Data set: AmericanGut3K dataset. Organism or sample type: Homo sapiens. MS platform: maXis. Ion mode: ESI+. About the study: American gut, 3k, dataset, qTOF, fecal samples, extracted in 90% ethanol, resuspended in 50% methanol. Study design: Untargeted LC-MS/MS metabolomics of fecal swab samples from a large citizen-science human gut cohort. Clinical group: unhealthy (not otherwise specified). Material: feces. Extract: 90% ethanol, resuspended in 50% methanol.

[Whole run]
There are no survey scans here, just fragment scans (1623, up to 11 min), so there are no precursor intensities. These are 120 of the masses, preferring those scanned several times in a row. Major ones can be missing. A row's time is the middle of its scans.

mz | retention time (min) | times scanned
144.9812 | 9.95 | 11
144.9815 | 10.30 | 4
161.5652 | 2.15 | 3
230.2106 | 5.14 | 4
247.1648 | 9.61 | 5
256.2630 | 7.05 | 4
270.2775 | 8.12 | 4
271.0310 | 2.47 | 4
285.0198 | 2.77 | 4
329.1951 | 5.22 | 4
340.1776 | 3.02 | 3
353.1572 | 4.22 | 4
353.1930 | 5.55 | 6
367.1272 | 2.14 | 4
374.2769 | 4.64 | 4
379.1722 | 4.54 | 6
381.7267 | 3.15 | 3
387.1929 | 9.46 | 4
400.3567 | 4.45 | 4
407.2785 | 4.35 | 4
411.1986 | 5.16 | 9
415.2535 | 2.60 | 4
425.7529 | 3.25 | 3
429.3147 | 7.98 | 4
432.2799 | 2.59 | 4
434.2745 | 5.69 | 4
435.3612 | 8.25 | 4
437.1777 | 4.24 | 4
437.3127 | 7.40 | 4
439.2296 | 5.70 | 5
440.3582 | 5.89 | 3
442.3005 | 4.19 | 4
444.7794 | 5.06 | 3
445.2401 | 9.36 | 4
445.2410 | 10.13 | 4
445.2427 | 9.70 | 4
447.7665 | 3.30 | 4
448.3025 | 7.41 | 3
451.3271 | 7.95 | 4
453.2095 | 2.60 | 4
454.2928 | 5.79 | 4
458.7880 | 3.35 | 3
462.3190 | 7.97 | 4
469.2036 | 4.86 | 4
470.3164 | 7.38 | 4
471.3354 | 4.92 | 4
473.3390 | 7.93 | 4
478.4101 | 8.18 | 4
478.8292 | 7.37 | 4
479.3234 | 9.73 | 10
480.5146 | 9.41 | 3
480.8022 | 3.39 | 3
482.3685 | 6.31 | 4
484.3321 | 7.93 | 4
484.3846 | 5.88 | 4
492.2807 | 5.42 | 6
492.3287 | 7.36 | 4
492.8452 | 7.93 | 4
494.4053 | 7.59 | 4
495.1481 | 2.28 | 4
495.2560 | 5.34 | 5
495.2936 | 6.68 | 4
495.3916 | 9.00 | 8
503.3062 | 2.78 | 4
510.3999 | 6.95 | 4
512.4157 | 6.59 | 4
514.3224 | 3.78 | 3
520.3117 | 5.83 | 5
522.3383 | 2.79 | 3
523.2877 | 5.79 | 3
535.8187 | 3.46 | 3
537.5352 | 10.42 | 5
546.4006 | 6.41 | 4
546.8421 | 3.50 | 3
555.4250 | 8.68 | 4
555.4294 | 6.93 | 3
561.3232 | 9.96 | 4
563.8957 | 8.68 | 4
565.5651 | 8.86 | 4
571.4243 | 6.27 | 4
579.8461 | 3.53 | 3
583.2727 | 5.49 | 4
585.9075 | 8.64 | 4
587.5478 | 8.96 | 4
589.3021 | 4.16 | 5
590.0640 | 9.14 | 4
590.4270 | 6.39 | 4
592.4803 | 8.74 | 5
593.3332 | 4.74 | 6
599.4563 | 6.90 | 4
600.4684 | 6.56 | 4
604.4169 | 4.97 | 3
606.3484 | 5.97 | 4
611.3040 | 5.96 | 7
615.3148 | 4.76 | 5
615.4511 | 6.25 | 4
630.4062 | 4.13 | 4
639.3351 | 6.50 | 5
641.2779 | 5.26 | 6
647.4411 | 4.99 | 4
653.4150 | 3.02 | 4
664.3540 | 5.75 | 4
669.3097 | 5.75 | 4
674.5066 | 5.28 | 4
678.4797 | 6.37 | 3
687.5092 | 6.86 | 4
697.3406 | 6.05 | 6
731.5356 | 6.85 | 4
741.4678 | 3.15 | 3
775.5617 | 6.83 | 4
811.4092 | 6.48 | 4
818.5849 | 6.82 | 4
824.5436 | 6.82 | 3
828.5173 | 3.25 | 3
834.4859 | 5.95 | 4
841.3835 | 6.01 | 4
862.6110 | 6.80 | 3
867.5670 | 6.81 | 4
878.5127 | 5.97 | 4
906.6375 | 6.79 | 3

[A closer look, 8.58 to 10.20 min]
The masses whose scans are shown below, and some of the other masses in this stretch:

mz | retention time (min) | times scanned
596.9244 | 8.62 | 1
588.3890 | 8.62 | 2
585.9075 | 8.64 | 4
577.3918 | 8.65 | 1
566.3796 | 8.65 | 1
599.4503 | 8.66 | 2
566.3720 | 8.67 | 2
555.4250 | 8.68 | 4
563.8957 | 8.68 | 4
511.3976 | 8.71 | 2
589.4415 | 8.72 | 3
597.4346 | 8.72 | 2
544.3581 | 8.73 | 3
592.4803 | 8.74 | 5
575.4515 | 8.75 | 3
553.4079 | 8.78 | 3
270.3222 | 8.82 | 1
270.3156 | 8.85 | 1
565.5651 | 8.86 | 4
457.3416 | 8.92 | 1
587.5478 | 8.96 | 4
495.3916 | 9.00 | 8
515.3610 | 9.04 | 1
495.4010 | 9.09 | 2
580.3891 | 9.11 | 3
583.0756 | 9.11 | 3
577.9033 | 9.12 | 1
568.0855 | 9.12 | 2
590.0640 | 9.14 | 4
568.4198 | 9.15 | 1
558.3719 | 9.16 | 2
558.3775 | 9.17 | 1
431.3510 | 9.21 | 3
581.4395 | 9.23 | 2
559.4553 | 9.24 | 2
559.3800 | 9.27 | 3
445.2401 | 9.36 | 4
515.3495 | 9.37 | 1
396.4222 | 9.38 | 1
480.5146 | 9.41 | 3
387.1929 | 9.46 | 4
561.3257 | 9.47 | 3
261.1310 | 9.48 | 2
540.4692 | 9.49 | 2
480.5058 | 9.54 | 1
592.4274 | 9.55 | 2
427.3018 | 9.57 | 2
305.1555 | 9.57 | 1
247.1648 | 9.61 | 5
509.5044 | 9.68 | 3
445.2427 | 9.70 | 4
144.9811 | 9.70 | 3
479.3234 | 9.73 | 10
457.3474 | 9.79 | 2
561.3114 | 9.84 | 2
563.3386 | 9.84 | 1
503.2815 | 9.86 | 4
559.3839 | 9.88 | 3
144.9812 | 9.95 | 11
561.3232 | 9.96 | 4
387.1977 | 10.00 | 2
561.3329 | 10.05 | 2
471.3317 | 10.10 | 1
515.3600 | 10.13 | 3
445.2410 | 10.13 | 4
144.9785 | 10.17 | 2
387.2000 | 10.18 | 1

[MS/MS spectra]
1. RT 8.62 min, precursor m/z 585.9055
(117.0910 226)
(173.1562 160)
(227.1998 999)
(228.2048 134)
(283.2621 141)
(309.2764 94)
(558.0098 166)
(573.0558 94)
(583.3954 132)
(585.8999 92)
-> Unassigned.

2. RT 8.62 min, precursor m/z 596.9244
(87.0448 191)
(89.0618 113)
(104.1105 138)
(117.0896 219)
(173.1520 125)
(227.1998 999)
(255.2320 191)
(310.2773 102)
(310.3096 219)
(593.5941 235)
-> Fragments with one fitting formula: 87.0448 C4H7O2+.

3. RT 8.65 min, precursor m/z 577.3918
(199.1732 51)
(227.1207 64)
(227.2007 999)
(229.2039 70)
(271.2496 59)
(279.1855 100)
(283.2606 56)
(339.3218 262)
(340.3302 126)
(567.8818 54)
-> Best ion formula, uncertain: C30H57O10+. A better scan would help confirm this.
Structure candidates for C30H56O10 [M+H]+, most likely first: CCCCCCCCCCCC(O)CC(=O)OC(CCCCCCC)CC(=O)OC1OC(CO)C(O)C(O)C1O 0.09; C=C(C)C(=O)OCCOCCOCCOCCOCCOCCOCCOC(=O)CCCCCCCCCCC 0.07; CCCCCCCCCCCC(CC(=O)OC(=O)CC(O)CCCCCCC)OC1OC(CO)C(O)C(O)C1O 0.05; none of these 0.79
Peak assignments: 227.2007: C14H27O2+

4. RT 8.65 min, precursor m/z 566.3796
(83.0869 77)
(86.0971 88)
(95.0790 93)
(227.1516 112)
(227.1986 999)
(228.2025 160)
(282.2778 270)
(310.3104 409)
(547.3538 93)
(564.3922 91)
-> Best ion formula, uncertain: C28H57NO8P+. A better scan would help confirm this.
Peak assignments: 86.0971: C5H12N+; 227.1986: C14H27O2+; 282.2778: C18H36NO+; 310.3104: C20H40NO+

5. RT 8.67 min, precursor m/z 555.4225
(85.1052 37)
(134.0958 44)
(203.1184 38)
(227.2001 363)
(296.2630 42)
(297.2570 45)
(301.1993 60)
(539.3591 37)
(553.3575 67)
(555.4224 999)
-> Best ion formula, uncertain: C30H60NaO7+.
Peak assignments: 227.2001: C14H27O2+; 297.2570: C22H33+; 555.4224: C30H60NaO7+ (precursor)

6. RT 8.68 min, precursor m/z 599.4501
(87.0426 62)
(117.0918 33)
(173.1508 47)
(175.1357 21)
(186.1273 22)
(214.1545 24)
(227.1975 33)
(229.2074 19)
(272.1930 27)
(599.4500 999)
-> Best ion formula, uncertain: C34H63O8+. A better scan would help confirm this.

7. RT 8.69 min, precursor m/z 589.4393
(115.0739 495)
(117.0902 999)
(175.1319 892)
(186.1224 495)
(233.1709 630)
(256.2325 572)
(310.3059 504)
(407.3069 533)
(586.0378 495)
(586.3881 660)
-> No annotation.

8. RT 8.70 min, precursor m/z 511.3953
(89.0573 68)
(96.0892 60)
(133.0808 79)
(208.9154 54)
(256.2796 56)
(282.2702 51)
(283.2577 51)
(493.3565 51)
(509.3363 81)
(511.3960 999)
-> Best ion formula, uncertain: C28H56NaO6+. A better scan would help confirm this.

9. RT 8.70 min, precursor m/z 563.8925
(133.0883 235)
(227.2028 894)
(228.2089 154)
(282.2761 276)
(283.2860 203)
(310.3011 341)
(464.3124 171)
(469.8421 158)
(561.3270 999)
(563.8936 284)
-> Unknown.

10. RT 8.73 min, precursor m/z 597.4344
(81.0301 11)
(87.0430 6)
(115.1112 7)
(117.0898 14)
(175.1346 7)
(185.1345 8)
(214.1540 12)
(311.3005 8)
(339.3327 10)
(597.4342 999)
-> Best ion formula, uncertain: C32H62NaO8+. Another ion of the same compound would help confirm this.

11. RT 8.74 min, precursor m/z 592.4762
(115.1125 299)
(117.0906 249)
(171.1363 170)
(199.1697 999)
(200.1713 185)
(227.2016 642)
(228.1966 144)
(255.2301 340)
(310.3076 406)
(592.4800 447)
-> Best ion formula, uncertain: C32H66NO8+. Another ion of the same compound would help confirm this.
Peak assignments: 115.1125: C7H15O+; 117.0906: C6H13O2+; 199.1697: C12H23O2+; 228.1966: C13H26NO2+; 255.2301: C16H31O2+; 592.4800: C32H66NO8+ (precursor)

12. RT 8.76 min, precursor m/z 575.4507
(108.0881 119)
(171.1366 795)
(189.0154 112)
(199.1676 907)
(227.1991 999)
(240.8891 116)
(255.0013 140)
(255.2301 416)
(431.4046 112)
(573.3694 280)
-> Best ion formula, uncertain: C32H63O8+.
Peak assignments: 171.1366: C10H19O2+; 199.1676: C12H23O2+; 227.1991: C14H27O2+; 255.2301: C16H31O2+

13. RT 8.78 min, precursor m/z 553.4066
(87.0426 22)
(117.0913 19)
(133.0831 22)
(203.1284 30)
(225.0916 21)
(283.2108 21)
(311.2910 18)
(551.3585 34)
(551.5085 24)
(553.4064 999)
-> Best ion formula, uncertain: C30H58NaO7+. Another ion of the same compound would help confirm this.

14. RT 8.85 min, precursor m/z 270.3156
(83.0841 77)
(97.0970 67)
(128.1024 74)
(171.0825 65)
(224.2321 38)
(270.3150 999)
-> The ion is C18H40N+.

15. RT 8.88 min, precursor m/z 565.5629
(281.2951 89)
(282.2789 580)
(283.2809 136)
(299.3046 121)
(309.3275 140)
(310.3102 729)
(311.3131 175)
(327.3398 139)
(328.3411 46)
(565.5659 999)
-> [M+H]+ of C36H72N2O2; probably N-[2-(hexadecanoylamino)ethyl]octadecanamide, CCCCCCCCCCCCCCCCCC(=O)NCCNC(=O)CCCCCCCCCCCCCCC or a near isomer.
Peak assignments: 281.2951: C18H37N2+; 282.2789: C18H36NO+; 299.3046: C18H39N2O+; 309.3275: C20H41N2+; 310.3102: C20H40NO+; 565.5659: C36H73N2O2+ (precursor)

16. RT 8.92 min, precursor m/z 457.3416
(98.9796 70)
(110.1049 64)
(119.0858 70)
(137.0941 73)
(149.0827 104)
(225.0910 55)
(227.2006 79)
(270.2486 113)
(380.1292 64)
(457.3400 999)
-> Best ion formula, uncertain: C28H45N2O3+. A better scan would help confirm this.

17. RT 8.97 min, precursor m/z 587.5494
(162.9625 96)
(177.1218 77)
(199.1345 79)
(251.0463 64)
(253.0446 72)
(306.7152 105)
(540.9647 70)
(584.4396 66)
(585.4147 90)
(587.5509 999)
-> Best ion formula, uncertain: C36H72N2NaO2+. Another ion of the same compound would help confirm this.

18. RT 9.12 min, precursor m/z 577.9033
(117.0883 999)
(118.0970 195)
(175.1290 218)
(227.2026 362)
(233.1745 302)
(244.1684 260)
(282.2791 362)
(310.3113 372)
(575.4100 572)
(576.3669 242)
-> Fragments with one fitting formula: 118.0970 C4H12N3O+.

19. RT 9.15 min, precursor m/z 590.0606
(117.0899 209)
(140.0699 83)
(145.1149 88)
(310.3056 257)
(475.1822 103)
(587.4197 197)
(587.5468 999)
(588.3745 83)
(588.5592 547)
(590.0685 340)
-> Reads as inorganic or metal-containing ion. A better scan would help confirm this.

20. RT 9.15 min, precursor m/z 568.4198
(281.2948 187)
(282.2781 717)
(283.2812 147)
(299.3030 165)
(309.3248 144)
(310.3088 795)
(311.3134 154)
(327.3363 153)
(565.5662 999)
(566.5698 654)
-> Best ion formula, uncertain: C32H58NO7+. A better scan would help confirm this. Much of the strong signal is not assigned to this ion.

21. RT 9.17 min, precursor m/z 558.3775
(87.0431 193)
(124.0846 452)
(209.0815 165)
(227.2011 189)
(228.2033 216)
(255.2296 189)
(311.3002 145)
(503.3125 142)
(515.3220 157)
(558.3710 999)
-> Fragments with one fitting formula: 87.0431 C4H7O2+.

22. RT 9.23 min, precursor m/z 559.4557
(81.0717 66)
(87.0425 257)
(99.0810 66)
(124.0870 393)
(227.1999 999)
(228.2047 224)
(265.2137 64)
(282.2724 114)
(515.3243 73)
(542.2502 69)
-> Best ion formula, uncertain: C32H63O7+.
Structure candidates for C32H62O7 [M+H]+, most likely first: CCCCCCCCCCCC(=O)OCCOCCOCCOCCOC(=O)CCCCCCCCCCC 0.15; none of these 0.85
Peak assignments: 99.0810: C6H11O+; 227.1999: C14H27O2+

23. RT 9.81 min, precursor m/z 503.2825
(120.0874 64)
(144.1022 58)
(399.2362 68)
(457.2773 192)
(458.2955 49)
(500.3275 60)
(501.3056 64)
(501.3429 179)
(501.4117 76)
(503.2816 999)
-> Precursor loses CH2O2 to 457.2773. Fragments with one fitting formula: 144.1022 C7H14NO2+.

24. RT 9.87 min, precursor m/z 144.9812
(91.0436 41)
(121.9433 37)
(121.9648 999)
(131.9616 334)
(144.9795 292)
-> Best ion formula, uncertain: C2H7ClO3P+. Much of the strong signal is not assigned to this ion.

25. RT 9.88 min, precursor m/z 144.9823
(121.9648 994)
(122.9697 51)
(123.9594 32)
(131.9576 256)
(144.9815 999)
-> Reads as inorganic or metal-containing ion.

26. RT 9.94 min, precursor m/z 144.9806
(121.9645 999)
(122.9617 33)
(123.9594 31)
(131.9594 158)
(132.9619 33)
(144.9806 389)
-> Reads as inorganic or metal-containing ion.

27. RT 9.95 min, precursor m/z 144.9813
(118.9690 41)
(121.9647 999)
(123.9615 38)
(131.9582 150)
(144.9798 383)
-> Reads as inorganic or metal-containing ion.

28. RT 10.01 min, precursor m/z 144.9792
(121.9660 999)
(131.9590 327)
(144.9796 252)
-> Reads as inorganic or metal-containing ion.

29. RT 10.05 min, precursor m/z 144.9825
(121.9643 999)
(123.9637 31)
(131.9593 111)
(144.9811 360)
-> Reads as inorganic or metal-containing ion.

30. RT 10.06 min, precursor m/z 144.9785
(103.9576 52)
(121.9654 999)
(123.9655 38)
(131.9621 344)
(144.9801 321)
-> Reads as inorganic or metal-containing ion.

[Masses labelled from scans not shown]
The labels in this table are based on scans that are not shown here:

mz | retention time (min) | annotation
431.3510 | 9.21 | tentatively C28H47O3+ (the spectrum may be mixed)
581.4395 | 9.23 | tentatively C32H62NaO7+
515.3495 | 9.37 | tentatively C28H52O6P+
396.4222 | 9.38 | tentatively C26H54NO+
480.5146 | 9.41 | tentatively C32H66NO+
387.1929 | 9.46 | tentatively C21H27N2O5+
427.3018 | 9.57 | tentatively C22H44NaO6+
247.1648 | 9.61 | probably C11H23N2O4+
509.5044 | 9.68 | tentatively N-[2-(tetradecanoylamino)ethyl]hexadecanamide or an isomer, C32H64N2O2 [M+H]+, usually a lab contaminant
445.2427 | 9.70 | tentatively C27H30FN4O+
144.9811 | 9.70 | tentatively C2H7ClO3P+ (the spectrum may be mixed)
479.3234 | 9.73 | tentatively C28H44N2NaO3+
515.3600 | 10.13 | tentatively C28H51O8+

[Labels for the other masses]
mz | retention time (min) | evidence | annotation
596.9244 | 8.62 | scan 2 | unknown
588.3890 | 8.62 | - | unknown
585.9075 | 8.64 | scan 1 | unknown
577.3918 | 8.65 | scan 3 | tentatively C30H57O10+
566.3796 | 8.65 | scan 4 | tentatively C28H57NO8P+
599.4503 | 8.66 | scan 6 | tentatively C34H63O8+
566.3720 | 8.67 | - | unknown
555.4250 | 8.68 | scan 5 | tentatively C30H60NaO7+
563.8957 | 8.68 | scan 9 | unknown
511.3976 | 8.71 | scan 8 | tentatively C28H56NaO6+
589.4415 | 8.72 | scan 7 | unknown
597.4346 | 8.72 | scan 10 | tentatively C32H62NaO8+
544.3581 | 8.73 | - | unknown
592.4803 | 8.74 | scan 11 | tentatively C32H66NO8+
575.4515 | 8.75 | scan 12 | tentatively C32H63O8+
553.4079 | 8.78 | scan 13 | tentatively C30H58NaO7+
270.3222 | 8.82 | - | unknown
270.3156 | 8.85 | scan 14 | probably C18H40N+
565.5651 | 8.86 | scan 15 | likely N-[2-(hexadecanoylamino)ethyl]octadecanamide or an isomer, C36H72N2O2 [M+H]+, usually a lab contaminant
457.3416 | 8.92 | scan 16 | tentatively C28H45N2O3+
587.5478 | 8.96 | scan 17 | tentatively C36H72N2NaO2+
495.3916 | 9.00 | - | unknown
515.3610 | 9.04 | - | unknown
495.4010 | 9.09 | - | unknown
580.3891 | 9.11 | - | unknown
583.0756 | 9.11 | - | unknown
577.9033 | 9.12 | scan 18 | unknown
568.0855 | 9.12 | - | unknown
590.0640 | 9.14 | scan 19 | probably an inorganic or metal-containing ion
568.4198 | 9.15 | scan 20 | tentatively C32H58NO7+ (the spectrum may be mixed)
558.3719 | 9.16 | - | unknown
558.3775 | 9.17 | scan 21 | unknown
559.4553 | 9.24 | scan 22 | tentatively C32H63O7+
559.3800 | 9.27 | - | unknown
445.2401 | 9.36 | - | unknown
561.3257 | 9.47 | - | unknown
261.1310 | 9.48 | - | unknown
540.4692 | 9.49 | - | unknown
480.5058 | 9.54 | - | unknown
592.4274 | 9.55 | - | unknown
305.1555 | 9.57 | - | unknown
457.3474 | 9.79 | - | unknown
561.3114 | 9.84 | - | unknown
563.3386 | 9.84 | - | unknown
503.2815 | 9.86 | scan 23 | unknown
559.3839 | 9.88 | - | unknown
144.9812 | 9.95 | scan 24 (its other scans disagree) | tentatively C2H7ClO3P+ (the spectrum may be mixed)
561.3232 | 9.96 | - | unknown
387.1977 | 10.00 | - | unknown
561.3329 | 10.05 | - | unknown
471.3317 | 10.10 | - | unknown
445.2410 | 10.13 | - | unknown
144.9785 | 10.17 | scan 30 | probably an inorganic or metal-containing ion
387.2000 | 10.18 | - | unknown